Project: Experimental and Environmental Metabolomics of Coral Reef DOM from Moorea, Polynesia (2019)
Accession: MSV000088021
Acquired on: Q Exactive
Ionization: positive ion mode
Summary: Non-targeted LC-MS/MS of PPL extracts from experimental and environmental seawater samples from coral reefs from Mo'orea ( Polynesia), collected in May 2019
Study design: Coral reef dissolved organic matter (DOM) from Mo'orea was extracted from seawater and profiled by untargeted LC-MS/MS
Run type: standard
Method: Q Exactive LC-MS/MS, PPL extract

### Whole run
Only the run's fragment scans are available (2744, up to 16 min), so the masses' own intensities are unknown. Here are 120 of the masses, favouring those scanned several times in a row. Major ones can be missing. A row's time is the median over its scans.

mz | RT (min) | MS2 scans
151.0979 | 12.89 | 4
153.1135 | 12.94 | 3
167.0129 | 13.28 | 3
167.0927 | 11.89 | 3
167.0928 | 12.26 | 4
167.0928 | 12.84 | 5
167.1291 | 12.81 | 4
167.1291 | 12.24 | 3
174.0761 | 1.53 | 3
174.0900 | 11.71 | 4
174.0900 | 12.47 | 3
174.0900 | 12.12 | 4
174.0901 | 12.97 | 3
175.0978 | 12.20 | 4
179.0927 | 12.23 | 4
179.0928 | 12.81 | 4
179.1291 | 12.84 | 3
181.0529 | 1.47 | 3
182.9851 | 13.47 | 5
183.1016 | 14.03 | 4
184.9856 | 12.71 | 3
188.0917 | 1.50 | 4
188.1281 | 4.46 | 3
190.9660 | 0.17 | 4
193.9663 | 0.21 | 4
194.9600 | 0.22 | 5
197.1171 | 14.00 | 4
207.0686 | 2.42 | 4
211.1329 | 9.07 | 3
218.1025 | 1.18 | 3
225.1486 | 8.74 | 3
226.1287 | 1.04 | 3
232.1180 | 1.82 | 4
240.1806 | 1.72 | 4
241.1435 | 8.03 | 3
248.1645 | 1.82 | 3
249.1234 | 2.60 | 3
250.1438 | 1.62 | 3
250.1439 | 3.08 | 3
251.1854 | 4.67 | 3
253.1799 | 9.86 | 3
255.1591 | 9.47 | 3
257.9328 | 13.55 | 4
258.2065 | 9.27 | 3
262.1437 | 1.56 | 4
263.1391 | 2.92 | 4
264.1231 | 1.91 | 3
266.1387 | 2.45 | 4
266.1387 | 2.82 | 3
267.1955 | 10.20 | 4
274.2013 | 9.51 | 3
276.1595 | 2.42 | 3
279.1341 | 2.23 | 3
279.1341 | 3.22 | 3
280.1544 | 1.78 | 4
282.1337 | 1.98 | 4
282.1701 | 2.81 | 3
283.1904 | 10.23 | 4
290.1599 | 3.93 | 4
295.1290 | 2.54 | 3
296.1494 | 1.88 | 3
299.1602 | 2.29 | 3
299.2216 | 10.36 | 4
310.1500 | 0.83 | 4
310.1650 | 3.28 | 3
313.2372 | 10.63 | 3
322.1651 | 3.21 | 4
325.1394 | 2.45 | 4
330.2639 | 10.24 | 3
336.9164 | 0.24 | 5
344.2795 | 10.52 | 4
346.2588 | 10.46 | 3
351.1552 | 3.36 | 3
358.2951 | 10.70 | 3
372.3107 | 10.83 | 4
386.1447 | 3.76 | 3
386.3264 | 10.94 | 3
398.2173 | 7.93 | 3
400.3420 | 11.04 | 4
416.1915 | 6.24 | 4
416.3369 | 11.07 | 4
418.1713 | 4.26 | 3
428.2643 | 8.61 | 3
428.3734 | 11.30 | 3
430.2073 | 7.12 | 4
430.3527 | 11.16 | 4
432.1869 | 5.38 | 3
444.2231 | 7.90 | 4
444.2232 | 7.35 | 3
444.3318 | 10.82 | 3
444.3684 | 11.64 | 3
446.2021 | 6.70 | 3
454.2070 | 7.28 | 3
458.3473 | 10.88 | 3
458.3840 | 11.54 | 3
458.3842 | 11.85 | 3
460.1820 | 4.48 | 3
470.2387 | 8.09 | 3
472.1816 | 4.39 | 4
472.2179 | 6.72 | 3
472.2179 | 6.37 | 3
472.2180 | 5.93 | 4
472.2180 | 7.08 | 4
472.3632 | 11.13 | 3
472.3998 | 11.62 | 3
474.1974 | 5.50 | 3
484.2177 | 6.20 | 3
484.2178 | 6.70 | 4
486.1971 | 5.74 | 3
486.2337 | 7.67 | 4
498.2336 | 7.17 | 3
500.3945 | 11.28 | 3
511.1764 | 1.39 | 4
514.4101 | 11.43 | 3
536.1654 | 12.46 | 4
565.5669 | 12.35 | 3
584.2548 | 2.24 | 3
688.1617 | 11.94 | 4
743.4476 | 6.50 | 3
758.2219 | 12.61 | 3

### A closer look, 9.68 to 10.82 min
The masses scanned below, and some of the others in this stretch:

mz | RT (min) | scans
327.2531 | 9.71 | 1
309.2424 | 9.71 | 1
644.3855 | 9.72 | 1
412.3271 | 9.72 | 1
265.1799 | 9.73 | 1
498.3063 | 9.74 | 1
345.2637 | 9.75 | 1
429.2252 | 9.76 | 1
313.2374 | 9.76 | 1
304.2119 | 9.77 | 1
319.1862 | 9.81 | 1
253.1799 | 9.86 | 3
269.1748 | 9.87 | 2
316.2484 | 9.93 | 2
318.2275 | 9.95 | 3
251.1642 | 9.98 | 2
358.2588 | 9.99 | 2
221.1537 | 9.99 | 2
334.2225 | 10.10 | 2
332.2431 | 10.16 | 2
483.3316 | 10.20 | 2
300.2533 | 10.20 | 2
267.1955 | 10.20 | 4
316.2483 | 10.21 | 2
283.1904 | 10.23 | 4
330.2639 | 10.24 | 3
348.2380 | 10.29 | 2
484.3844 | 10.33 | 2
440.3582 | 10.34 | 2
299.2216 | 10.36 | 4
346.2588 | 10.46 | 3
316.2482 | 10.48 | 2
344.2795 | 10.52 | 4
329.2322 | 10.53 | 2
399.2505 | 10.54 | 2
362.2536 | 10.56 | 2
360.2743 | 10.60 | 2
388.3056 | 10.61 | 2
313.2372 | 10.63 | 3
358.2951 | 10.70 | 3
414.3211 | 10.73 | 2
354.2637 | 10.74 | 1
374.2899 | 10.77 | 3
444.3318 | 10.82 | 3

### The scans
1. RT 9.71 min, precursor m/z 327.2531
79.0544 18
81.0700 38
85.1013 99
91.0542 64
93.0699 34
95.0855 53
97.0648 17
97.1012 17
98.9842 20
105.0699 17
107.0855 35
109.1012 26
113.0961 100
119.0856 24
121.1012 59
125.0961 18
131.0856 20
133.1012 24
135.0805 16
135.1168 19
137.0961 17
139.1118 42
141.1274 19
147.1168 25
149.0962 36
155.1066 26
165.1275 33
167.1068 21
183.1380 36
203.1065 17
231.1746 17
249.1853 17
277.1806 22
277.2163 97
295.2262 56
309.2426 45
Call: Likely formula C19H34O4 ([M+H]+, ion C19H35O4+). Class: Fatty Acyls.
Annotated peaks: m/z 309.2426 C19H33O3+ | m/z 295.2262 C18H31O3+ | m/z 277.2163 C18H29O2+ | m/z 249.1853 C16H25O2+ | m/z 231.1746 C16H23O+ | m/z 183.1380 C11H19O2+ | m/z 167.1068 C10H15O2+ | m/z 165.1275 C11H17O+ | m/z 155.1066 C9H15O2+ | m/z 149.0962 C10H13O+ | m/z 147.1168 C11H15+ | m/z 141.1274 C9H17O+ | m/z 139.1118 C9H15O+ | m/z 137.0961 C9H13O+ | m/z 135.1168 C10H15+ | m/z 135.0805 C9H11O+ | m/z 133.1012 C10H13+ | m/z 131.0856 C10H11+ | m/z 125.0961 C8H13O+ | m/z 121.1012 C9H13+ | m/z 119.0856 C9H11+ | m/z 113.0961 C7H13O+ | m/z 109.1012 C8H13+ | m/z 107.0855 C8H11+ | m/z 105.0699 C8H9+ | m/z 97.1012 C7H13+ | m/z 97.0648 C6H9O+ | m/z 95.0855 C7H11+ | m/z 93.0699 C7H9+ | m/z 91.0542 C7H7+ | m/z 85.1013 C6H13+ | m/z 81.0700 C6H9+ | m/z 79.0544 C6H7+

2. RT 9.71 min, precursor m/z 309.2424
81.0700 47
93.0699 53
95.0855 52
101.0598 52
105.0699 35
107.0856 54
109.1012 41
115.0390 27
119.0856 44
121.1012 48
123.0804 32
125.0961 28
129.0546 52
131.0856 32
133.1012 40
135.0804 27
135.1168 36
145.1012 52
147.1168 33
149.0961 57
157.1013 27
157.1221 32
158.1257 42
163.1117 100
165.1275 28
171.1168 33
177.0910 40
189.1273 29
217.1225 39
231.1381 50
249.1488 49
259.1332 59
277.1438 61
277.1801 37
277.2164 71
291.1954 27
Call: Comes out with scan 1, and together they fit one molecule, C19H34O4, as [M+H]+ there and [M+H-H2O]+ here. So this ion is probably C19H33O3+.
Annotated peaks: m/z 277.2164 C18H29O2+ | m/z 165.1275 C11H17O+ | m/z 163.1117 C11H15O+ | m/z 157.1221 C9H17O2+ | m/z 157.1013 C12H13+ | m/z 149.0961 C10H13O+ | m/z 147.1168 C11H15+ | m/z 145.1012 C11H13+ | m/z 135.1168 C10H15+ | m/z 135.0804 C9H11O+ | m/z 133.1012 C10H13+ | m/z 131.0856 C10H11+ | m/z 129.0546 C6H9O3+ | m/z 125.0961 C8H13O+ | m/z 123.0804 C8H11O+ | m/z 121.1012 C9H13+ | m/z 119.0856 C9H11+ | m/z 115.0390 C5H7O3+ | m/z 109.1012 C8H13+ | m/z 107.0856 C8H11+ | m/z 105.0699 C8H9+ | m/z 101.0598 C5H9O2+ | m/z 95.0855 C7H11+ | m/z 93.0699 C7H9+ | m/z 81.0700 C6H9+

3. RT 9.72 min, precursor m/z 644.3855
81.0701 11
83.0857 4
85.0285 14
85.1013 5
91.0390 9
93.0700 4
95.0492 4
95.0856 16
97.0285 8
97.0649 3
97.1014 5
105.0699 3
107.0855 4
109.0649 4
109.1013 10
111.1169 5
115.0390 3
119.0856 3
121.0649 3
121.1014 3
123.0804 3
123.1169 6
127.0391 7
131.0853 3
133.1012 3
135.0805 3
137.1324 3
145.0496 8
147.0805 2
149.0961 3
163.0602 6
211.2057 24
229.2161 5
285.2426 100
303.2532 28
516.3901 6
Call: Tentative composition C29H58NO14+.
Annotated peaks: m/z 303.2532 C17H35O4+ | m/z 285.2426 C17H33O3+ | m/z 229.2161 C14H29O2+ | m/z 211.2057 C14H27O+ | m/z 163.0602 C6H11O5+ | m/z 145.0496 C6H9O4+ | m/z 127.0391 C6H7O3+ | m/z 123.1169 C9H15+ | m/z 111.1169 C8H15+ | m/z 109.1013 C8H13+ | m/z 107.0855 C8H11+ | m/z 97.1014 C7H13+ | m/z 97.0285 C5H5O2+ | m/z 95.0856 C7H11+ | m/z 93.0700 C7H9+ | m/z 91.0390 C3H7O3+ | m/z 85.1013 C6H13+ | m/z 85.0285 C4H5O2+ | m/z 81.0701 C6H9+

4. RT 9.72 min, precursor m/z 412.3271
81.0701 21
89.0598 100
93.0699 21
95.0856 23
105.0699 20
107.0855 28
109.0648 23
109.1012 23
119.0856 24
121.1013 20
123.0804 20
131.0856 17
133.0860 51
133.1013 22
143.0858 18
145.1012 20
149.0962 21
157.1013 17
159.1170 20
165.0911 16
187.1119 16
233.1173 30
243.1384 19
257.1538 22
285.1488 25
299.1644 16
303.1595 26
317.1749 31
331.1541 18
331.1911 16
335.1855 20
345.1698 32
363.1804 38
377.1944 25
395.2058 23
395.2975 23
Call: Likely formula C20H42O7 ([M+NH4]+, ion C20H46NO7+). Class: Organooxygen compounds. This scan alone may not settle the call.
Possible structures for C20H42O7 [M+NH4]+ (probability): CCCCCCCCOCCOCCOCCOCCOCCOCCO: 0.35 | something else: 0.65
Annotated peaks: m/z 187.1119 C13H15O+ | m/z 165.0911 C10H13O2+ | m/z 159.1170 C12H15+ | m/z 157.1013 C12H13+ | m/z 149.0962 C10H13O+ | m/z 145.1012 C11H13+ | m/z 143.0858 C11H11+ | m/z 133.1013 C10H13+ | m/z 133.0860 C6H13O3+ | m/z 131.0856 C10H11+ | m/z 123.0804 C8H11O+ | m/z 121.1013 C9H13+ | m/z 119.0856 C9H11+ | m/z 109.1012 C8H13+ | m/z 109.0648 C7H9O+ | m/z 107.0855 C8H11+ | m/z 105.0699 C8H9+ | m/z 95.0856 C7H11+ | m/z 93.0699 C7H9+ | m/z 89.0598 C4H9O2+ | m/z 81.0701 C6H9+

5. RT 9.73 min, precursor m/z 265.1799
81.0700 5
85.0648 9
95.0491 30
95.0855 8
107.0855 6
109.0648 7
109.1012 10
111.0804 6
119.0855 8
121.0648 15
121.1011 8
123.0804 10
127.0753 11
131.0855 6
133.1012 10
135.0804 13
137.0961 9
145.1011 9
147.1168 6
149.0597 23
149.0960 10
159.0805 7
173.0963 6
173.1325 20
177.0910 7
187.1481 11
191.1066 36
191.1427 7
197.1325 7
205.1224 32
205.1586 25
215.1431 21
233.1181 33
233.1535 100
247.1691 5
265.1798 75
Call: Likely formula C16H24O3 ([M+H]+, ion C16H25O3+).
Annotated peaks: m/z 265.1798 precursor | m/z 247.1691 C16H23O2+ | m/z 233.1535 C15H21O2+ | m/z 215.1431 C15H19O+ | m/z 205.1586 C14H21O+ | m/z 205.1224 C13H17O2+ | m/z 197.1325 C15H17+ | m/z 191.1427 C13H19O+ | m/z 191.1066 C12H15O2+ | m/z 187.1481 C14H19+ | m/z 177.0910 C11H13O2+ | m/z 173.1325 C13H17+ | m/z 149.0960 C10H13O+ | m/z 149.0597 C9H9O2+ | m/z 147.1168 C11H15+ | m/z 145.1011 C11H13+ | m/z 137.0961 C9H13O+ | m/z 135.0804 C9H11O+ | m/z 133.1012 C10H13+ | m/z 131.0855 C10H11+ | m/z 127.0753 C7H11O2+ | m/z 123.0804 C8H11O+ | m/z 121.1011 C9H13+ | m/z 121.0648 C8H9O+ | m/z 119.0855 C9H11+ | m/z 111.0804 C7H11O+ | m/z 109.1012 C8H13+ | m/z 109.0648 C7H9O+ | m/z 107.0855 C8H11+ | m/z 95.0855 C7H11+ | m/z 95.0491 C6H7O+ | m/z 85.0648 C5H9O+ | m/z 81.0700 C6H9+

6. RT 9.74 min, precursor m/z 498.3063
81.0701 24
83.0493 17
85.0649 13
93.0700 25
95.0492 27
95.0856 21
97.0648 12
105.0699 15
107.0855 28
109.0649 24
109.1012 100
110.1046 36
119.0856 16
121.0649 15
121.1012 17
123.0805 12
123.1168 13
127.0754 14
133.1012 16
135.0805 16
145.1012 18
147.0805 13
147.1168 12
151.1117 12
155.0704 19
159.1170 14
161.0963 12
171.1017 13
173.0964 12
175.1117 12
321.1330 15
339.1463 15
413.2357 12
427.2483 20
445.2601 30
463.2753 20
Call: Likely formula C26H40O8 ([M+NH4]+, ion C26H44NO8+).
Annotated peaks: m/z 427.2483 C26H35O5+ | m/z 175.1117 C12H15O+ | m/z 173.0964 C12H13O+ | m/z 171.1017 C9H15O3+ | m/z 161.0963 C11H13O+ | m/z 159.1170 C12H15+ | m/z 155.0704 C8H11O3+ | m/z 151.1117 C10H15O+ | m/z 147.1168 C11H15+ | m/z 147.0805 C10H11O+ | m/z 145.1012 C11H13+ | m/z 135.0805 C9H11O+ | m/z 133.1012 C10H13+ | m/z 127.0754 C7H11O2+ | m/z 123.1168 C9H15+ | m/z 123.0805 C8H11O+ | m/z 121.1012 C9H13+ | m/z 121.0649 C8H9O+ | m/z 119.0856 C9H11+ | m/z 109.1012 C8H13+ | m/z 109.0649 C7H9O+ | m/z 107.0855 C8H11+ | m/z 105.0699 C8H9+ | m/z 97.0648 C6H9O+ | m/z 95.0856 C7H11+ | m/z 95.0492 C6H7O+ | m/z 93.0700 C7H9+ | m/z 85.0649 C5H9O+ | m/z 83.0493 C5H7O+ | m/z 81.0701 C6H9+

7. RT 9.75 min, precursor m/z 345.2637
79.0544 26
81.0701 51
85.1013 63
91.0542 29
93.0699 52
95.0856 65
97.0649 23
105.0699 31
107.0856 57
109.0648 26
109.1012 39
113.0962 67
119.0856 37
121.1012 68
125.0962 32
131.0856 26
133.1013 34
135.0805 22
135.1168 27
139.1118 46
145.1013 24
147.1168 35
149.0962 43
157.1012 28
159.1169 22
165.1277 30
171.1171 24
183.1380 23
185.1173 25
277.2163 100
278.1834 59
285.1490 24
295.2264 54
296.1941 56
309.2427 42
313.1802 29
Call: Tentatively the lipid FA 18:1;O3 methyl ester (C19H36O5, [M+H]+).
Annotated peaks: m/z 309.2427 C19H33O3+ | m/z 295.2264 C18H31O3+ | m/z 277.2163 C18H29O2+ | m/z 185.1173 C10H17O3+ | m/z 183.1380 C11H19O2+ | m/z 171.1171 C13H15+ | m/z 165.1277 C11H17O+ | m/z 159.1169 C12H15+ | m/z 157.1012 C12H13+ | m/z 149.0962 C10H13O+ | m/z 147.1168 C11H15+ | m/z 145.1013 C11H13+ | m/z 139.1118 C9H15O+ | m/z 135.1168 C10H15+ | m/z 135.0805 C9H11O+ | m/z 133.1013 C10H13+ | m/z 131.0856 C10H11+ | m/z 125.0962 C8H13O+ | m/z 121.1012 C9H13+ | m/z 119.0856 C9H11+ | m/z 113.0962 C7H13O+ | m/z 109.1012 C8H13+ | m/z 109.0648 C7H9O+ | m/z 107.0856 C8H11+ | m/z 105.0699 C8H9+ | m/z 97.0649 C6H9O+ | m/z 95.0856 C7H11+ | m/z 93.0699 C7H9+ | m/z 91.0542 C7H7+ | m/z 85.1013 C6H13+ | m/z 81.0701 C6H9+ | m/z 79.0544 C6H7+

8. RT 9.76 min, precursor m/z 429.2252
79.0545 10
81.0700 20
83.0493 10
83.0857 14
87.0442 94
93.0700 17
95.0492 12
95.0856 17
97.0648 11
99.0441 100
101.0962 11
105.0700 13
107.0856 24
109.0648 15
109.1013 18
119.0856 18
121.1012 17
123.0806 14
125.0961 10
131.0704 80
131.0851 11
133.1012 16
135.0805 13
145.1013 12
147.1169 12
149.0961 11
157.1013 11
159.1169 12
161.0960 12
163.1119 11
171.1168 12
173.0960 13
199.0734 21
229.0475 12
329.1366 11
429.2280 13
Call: Likely formula C23H34O6 ([M+Na]+, ion C23H34NaO6+). Another ion of the same compound would help confirm this.
Annotated peaks: m/z 429.2280 precursor | m/z 329.1366 C17H22NaO5+ | m/z 229.0475 C11H10NaO4+ | m/z 199.0734 C11H12NaO2+ | m/z 173.0960 C12H13O+ | m/z 171.1168 C13H15+ | m/z 163.1119 C11H15O+ | m/z 161.0960 C11H13O+ | m/z 159.1169 C12H15+ | m/z 157.1013 C12H13+ | m/z 149.0961 C10H13O+ | m/z 147.1169 C11H15+ | m/z 145.1013 C11H13+ | m/z 135.0805 C9H11O+ | m/z 133.1012 C10H13+ | m/z 131.0851 C10H11+ | m/z 131.0704 C6H11O3+ | m/z 125.0961 C8H13O+ | m/z 123.0806 C8H11O+ | m/z 121.1012 C9H13+ | m/z 119.0856 C9H11+ | m/z 109.1013 C8H13+ | m/z 109.0648 C7H9O+ | m/z 107.0856 C8H11+ | m/z 105.0700 C8H9+ | m/z 101.0962 C6H13O+ | m/z 99.0441 C5H7O2+ | m/z 97.0648 C6H9O+ | m/z 95.0856 C7H11+ | m/z 95.0492 C6H7O+ | m/z 93.0700 C7H9+ | m/z 87.0442 C4H7O2+ | m/z 83.0857 C6H11+ | m/z 83.0493 C5H7O+ | m/z 81.0700 C6H9+ | m/z 79.0545 C6H7+

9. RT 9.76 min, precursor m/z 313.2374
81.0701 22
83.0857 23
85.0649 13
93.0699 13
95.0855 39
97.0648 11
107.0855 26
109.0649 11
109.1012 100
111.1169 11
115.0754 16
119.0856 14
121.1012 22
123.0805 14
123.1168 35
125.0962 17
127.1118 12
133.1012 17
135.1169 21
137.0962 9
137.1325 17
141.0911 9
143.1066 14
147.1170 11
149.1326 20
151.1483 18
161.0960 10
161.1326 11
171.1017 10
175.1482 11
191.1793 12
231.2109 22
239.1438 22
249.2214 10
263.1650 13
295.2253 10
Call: The ion is C18H33O4+.
Annotated peaks: m/z 249.2214 C17H29O+ | m/z 231.2109 C17H27+ | m/z 191.1793 C14H23+ | m/z 171.1017 C9H15O3+ | m/z 161.1326 C12H17+ | m/z 161.0960 C11H13O+ | m/z 151.1483 C11H19+ | m/z 149.1326 C11H17+ | m/z 147.1170 C11H15+ | m/z 143.1066 C8H15O2+ | m/z 141.0911 C8H13O2+ | m/z 137.1325 C10H17+ | m/z 137.0962 C9H13O+ | m/z 135.1169 C10H15+ | m/z 133.1012 C10H13+ | m/z 127.1118 C8H15O+ | m/z 125.0962 C8H13O+ | m/z 123.1168 C9H15+ | m/z 123.0805 C8H11O+ | m/z 121.1012 C9H13+ | m/z 119.0856 C9H11+ | m/z 115.0754 C6H11O2+ | m/z 111.1169 C8H15+ | m/z 109.1012 C8H13+ | m/z 109.0649 C7H9O+ | m/z 107.0855 C8H11+ | m/z 97.0648 C6H9O+ | m/z 95.0855 C7H11+ | m/z 93.0699 C7H9+ | m/z 85.0649 C5H9O+ | m/z 83.0857 C6H11+ | m/z 81.0701 C6H9+

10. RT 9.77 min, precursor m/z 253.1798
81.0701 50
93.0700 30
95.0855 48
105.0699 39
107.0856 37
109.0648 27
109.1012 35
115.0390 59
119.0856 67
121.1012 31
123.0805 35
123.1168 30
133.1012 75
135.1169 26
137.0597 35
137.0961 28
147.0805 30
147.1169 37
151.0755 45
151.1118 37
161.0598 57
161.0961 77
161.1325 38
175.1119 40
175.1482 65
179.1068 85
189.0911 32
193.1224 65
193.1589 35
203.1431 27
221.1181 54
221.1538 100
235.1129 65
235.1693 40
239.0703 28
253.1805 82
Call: The ion is C15H25O3+.
Annotated peaks: m/z 253.1805 precursor | m/z 235.1693 C15H23O2+ | m/z 221.1538 C14H21O2+ | m/z 203.1431 C14H19O+ | m/z 193.1589 C13H21O+ | m/z 193.1224 C12H17O2+ | m/z 179.1068 C11H15O2+ | m/z 175.1482 C13H19+ | m/z 175.1119 C12H15O+ | m/z 161.1325 C12H17+ | m/z 151.1118 C10H15O+ | m/z 151.0755 C9H11O2+ | m/z 147.1169 C11H15+ | m/z 137.0961 C9H13O+ | m/z 137.0597 C8H9O2+ | m/z 135.1169 C10H15+ | m/z 133.1012 C10H13+ | m/z 123.1168 C9H15+ | m/z 123.0805 C8H11O+ | m/z 121.1012 C9H13+ | m/z 119.0856 C9H11+ | m/z 115.0390 C5H7O3+ | m/z 109.1012 C8H13+ | m/z 109.0648 C7H9O+ | m/z 107.0856 C8H11+ | m/z 105.0699 C8H9+ | m/z 95.0855 C7H11+ | m/z 93.0700 C7H9+ | m/z 81.0701 C6H9+

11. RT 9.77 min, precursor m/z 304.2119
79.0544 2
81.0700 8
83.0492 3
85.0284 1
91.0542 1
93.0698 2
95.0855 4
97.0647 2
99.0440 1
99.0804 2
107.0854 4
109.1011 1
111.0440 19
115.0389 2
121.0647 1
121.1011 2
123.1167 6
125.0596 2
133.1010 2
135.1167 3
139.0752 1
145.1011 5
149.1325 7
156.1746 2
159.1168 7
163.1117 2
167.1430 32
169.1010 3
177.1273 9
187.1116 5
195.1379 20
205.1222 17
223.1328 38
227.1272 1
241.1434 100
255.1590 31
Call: The ion is C15H30NO5+.
Annotated peaks: m/z 255.1590 C14H23O4+ | m/z 241.1434 C13H21O4+ | m/z 223.1328 C13H19O3+ | m/z 205.1222 C13H17O2+ | m/z 195.1379 C12H19O2+ | m/z 187.1116 C13H15O+ | m/z 177.1273 C12H17O+ | m/z 167.1430 C11H19O+ | m/z 159.1168 C12H15+ | m/z 149.1325 C11H17+ | m/z 145.1011 C11H13+ | m/z 123.1167 C9H15+ | m/z 111.0440 C6H7O2+ | m/z 107.0854 C8H11+ | m/z 95.0855 C7H11+ | m/z 81.0700 C6H9+

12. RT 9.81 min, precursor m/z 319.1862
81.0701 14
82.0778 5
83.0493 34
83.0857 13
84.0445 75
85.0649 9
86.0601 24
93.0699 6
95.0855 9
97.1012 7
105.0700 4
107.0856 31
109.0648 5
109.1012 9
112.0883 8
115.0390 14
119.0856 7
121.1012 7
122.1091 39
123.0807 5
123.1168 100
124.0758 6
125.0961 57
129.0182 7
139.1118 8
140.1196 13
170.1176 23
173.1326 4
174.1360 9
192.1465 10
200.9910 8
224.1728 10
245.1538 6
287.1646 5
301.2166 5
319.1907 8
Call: Tentative formulas, best first: C14H27N2O6+ 0.52. If right, neutral C14H26N2O6, [M+H]+. If C14H27N2O6+: assigned product ions: 173.1326 C13H17+, 170.1176 C9H16NO2+, 139.1118 C9H15O+, 129.0182 C5H5O4+, 125.0961 C8H13O+, 124.0758 C7H10NO+, 123.1168 C9H15+, 123.0807 C8H11O+, 121.1012 C9H13+, 119.0856 C9H11+, 115.0390 C5H7O3+, 109.1012 C8H13+, 109.0648 C7H9O+, 107.0856 C8H11+, 105.0700 C8H9+, 97.1012 C7H13+, 95.0855 C7H11+, 93.0699 C7H9+, 86.0601 C4H8NO+, 85.0649 C5H9O+, 84.0445 C4H6NO+, 83.0857 C6H11+, 83.0493 C5H7O+, 81.0701 C6H9+.

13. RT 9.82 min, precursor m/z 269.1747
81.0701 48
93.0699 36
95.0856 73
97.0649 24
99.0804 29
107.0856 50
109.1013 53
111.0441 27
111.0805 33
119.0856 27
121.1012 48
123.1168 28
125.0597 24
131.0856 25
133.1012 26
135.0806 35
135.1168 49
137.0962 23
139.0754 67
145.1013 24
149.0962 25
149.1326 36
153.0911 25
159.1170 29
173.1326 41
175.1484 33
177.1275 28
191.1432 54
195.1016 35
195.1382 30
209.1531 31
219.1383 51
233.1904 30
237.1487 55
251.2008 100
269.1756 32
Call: The ion is C15H25O4+.
Annotated peaks: m/z 269.1756 precursor | m/z 237.1487 C14H21O3+ | m/z 219.1383 C14H19O2+ | m/z 209.1531 C13H21O2+ | m/z 195.1382 C12H19O2+ | m/z 195.1016 C11H15O3+ | m/z 191.1432 C13H19O+ | m/z 177.1275 C12H17O+ | m/z 175.1484 C13H19+ | m/z 173.1326 C13H17+ | m/z 159.1170 C12H15+ | m/z 153.0911 C9H13O2+ | m/z 149.1326 C11H17+ | m/z 149.0962 C10H13O+ | m/z 145.1013 C11H13+ | m/z 139.0754 C8H11O2+ | m/z 137.0962 C9H13O+ | m/z 135.1168 C10H15+ | m/z 135.0806 C9H11O+ | m/z 133.1012 C10H13+ | m/z 131.0856 C10H11+ | m/z 125.0597 C7H9O2+ | m/z 123.1168 C9H15+ | m/z 121.1012 C9H13+ | m/z 119.0856 C9H11+ | m/z 111.0805 C7H11O+ | m/z 111.0441 C6H7O2+ | m/z 109.1013 C8H13+ | m/z 107.0856 C8H11+ | m/z 99.0804 C6H11O+ | m/z 97.0649 C6H9O+ | m/z 95.0856 C7H11+ | m/z 93.0699 C7H9+ | m/z 81.0701 C6H9+

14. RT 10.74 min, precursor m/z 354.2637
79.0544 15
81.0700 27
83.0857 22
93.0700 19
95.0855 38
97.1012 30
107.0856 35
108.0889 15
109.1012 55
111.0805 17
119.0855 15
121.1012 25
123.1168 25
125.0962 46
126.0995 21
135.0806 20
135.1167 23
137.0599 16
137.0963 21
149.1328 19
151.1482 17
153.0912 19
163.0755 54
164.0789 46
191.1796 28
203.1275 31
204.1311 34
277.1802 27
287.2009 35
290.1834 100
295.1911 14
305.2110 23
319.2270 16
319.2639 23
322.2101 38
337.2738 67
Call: Likely formula C20H32O4 ([M+NH4]+, ion C20H36NO4+).
Annotated peaks: m/z 319.2270 C20H31O3+ | m/z 305.2110 C19H29O3+ | m/z 295.1911 C17H27O4+ | m/z 287.2009 C19H27O2+ | m/z 277.1802 C17H25O3+ | m/z 203.1275 C10H19O4+ | m/z 191.1796 C14H23+ | m/z 163.0755 C10H11O2+ | m/z 153.0912 C9H13O2+ | m/z 151.1482 C11H19+ | m/z 149.1328 C11H17+ | m/z 137.0963 C9H13O+ | m/z 137.0599 C8H9O2+ | m/z 135.1167 C10H15+ | m/z 135.0806 C9H11O+ | m/z 125.0962 C8H13O+ | m/z 123.1168 C9H15+ | m/z 121.1012 C9H13+ | m/z 119.0855 C9H11+ | m/z 111.0805 C7H11O+ | m/z 109.1012 C8H13+ | m/z 107.0856 C8H11+ | m/z 97.1012 C7H13+ | m/z 95.0855 C7H11+ | m/z 93.0700 C7H9+ | m/z 83.0857 C6H11+ | m/z 81.0700 C6H9+ | m/z 79.0544 C6H7+

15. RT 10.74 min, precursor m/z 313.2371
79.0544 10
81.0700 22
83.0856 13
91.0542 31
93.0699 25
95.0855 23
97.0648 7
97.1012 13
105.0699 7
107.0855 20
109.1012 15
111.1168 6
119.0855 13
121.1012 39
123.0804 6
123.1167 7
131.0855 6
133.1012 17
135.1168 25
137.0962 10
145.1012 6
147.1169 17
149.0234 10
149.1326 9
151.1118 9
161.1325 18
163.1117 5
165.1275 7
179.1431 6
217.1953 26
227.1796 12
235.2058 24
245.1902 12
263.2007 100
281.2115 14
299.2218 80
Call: Tentatively the lipid FA 17:2;O2 methyl ester (C18H32O4, [M+H]+).
Annotated peaks: m/z 299.2218 C17H31O4+ | m/z 281.2115 C17H29O3+ | m/z 263.2007 C17H27O2+ | m/z 245.1902 C17H25O+ | m/z 235.2058 C16H27O+ | m/z 227.1796 C17H23+ | m/z 217.1953 C16H25+ | m/z 179.1431 C12H19O+ | m/z 165.1275 C11H17O+ | m/z 163.1117 C11H15O+ | m/z 161.1325 C12H17+ | m/z 151.1118 C10H15O+ | m/z 149.1326 C11H17+ | m/z 147.1169 C11H15+ | m/z 145.1012 C11H13+ | m/z 137.0962 C9H13O+ | m/z 135.1168 C10H15+ | m/z 133.1012 C10H13+ | m/z 131.0855 C10H11+ | m/z 123.1167 C9H15+ | m/z 123.0804 C8H11O+ | m/z 121.1012 C9H13+ | m/z 119.0855 C9H11+ | m/z 111.1168 C8H15+ | m/z 109.1012 C8H13+ | m/z 107.0855 C8H11+ | m/z 105.0699 C8H9+ | m/z 97.1012 C7H13+ | m/z 97.0648 C6H9O+ | m/z 95.0855 C7H11+ | m/z 93.0699 C7H9+ | m/z 91.0542 C7H7+ | m/z 83.0856 C6H11+ | m/z 81.0700 C6H9+ | m/z 79.0544 C6H7+

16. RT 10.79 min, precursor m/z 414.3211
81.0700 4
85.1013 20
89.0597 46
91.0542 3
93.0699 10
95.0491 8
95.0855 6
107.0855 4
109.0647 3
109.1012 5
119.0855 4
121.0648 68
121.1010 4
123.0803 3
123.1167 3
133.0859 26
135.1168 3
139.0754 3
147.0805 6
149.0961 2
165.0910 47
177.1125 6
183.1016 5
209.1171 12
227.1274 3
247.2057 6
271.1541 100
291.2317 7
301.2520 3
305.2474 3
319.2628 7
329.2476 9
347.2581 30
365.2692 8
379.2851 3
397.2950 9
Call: Likely formula C23H40O5 ([M+NH4]+, ion C23H44NO5+).
Annotated peaks: m/z 397.2950 C23H41O5+ | m/z 365.2692 C22H37O4+ | m/z 347.2581 C22H35O3+ | m/z 329.2476 C22H33O2+ | m/z 319.2628 C21H35O2+ | m/z 271.1541 C14H23O5+ | m/z 209.1171 C12H17O3+ | m/z 183.1016 C10H15O3+ | m/z 165.0910 C10H13O2+ | m/z 147.0805 C10H11O+ | m/z 121.1010 C9H13+ | m/z 121.0648 C8H9O+ | m/z 109.1012 C8H13+ | m/z 107.0855 C8H11+ | m/z 95.0855 C7H11+ | m/z 95.0491 C6H7O+ | m/z 93.0699 C7H9+ | m/z 85.1013 C6H13+

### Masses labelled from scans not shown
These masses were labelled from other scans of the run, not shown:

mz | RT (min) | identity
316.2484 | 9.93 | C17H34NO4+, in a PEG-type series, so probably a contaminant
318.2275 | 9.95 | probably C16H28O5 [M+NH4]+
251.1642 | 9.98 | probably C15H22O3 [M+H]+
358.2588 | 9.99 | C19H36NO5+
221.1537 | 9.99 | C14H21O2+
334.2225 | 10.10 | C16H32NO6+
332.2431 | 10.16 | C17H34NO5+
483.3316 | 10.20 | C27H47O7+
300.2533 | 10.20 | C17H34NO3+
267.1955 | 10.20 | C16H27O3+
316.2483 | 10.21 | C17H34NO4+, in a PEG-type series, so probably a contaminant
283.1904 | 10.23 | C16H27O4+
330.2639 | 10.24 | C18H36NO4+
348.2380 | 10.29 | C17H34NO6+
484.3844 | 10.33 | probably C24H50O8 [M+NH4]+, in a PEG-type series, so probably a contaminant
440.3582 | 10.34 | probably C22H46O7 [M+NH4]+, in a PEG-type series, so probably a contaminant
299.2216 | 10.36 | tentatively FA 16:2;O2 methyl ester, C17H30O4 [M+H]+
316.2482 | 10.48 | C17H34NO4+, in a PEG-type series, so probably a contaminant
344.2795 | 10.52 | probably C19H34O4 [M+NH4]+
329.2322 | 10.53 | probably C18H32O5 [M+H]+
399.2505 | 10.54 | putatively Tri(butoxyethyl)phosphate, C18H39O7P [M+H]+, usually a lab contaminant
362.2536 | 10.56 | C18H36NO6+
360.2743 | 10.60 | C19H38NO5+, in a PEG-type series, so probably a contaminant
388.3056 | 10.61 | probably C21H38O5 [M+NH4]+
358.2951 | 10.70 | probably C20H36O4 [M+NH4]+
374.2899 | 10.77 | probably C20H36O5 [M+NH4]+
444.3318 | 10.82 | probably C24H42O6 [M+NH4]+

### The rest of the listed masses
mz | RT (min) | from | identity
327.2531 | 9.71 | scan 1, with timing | probably [M+H-H2O]+ of the molecule that gives 345.2637 (tentatively FA 18:1;O3 methyl ester)
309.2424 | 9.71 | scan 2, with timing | probably [M+H-2H2O]+ of the molecule that gives 345.2637 (tentatively FA 18:1;O3 methyl ester)
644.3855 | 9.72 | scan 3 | tentatively C29H58NO14+
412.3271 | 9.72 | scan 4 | probably C20H42O7 [M+NH4]+
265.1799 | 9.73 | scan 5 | probably C16H24O3 [M+H]+
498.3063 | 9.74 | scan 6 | probably C26H40O8 [M+NH4]+
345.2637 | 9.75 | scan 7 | tentatively FA 18:1;O3 methyl ester, C19H36O5 [M+H]+
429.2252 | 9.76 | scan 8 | probably C23H34O6 [M+Na]+
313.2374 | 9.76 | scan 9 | C18H33O4+
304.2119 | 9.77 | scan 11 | C15H30NO5+
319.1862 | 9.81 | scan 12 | not assigned
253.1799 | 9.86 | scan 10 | C15H25O3+
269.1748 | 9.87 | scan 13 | C15H25O4+
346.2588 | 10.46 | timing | probably [M+NH4]+ of the molecule that gives 329.2322 (C18H32O5)
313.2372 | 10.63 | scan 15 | tentatively FA 17:2;O2 methyl ester, C18H32O4 [M+H]+
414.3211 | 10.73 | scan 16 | probably C23H40O5 [M+NH4]+
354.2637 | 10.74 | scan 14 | probably C20H32O4 [M+NH4]+

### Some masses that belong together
- At 9.75 min, 3 masses probably come from one molecule, tentatively FA 18:1;O3 methyl ester (C19H36O5): 345.2637 [M+H]+, 327.2531 [M+H-H2O]+ and 309.2424 [M+H-2H2O]+.
- At 10.53 min, 2 masses probably come from one molecule, C18H32O5: 329.2322 [M+H]+ and 346.2588 [M+NH4]+.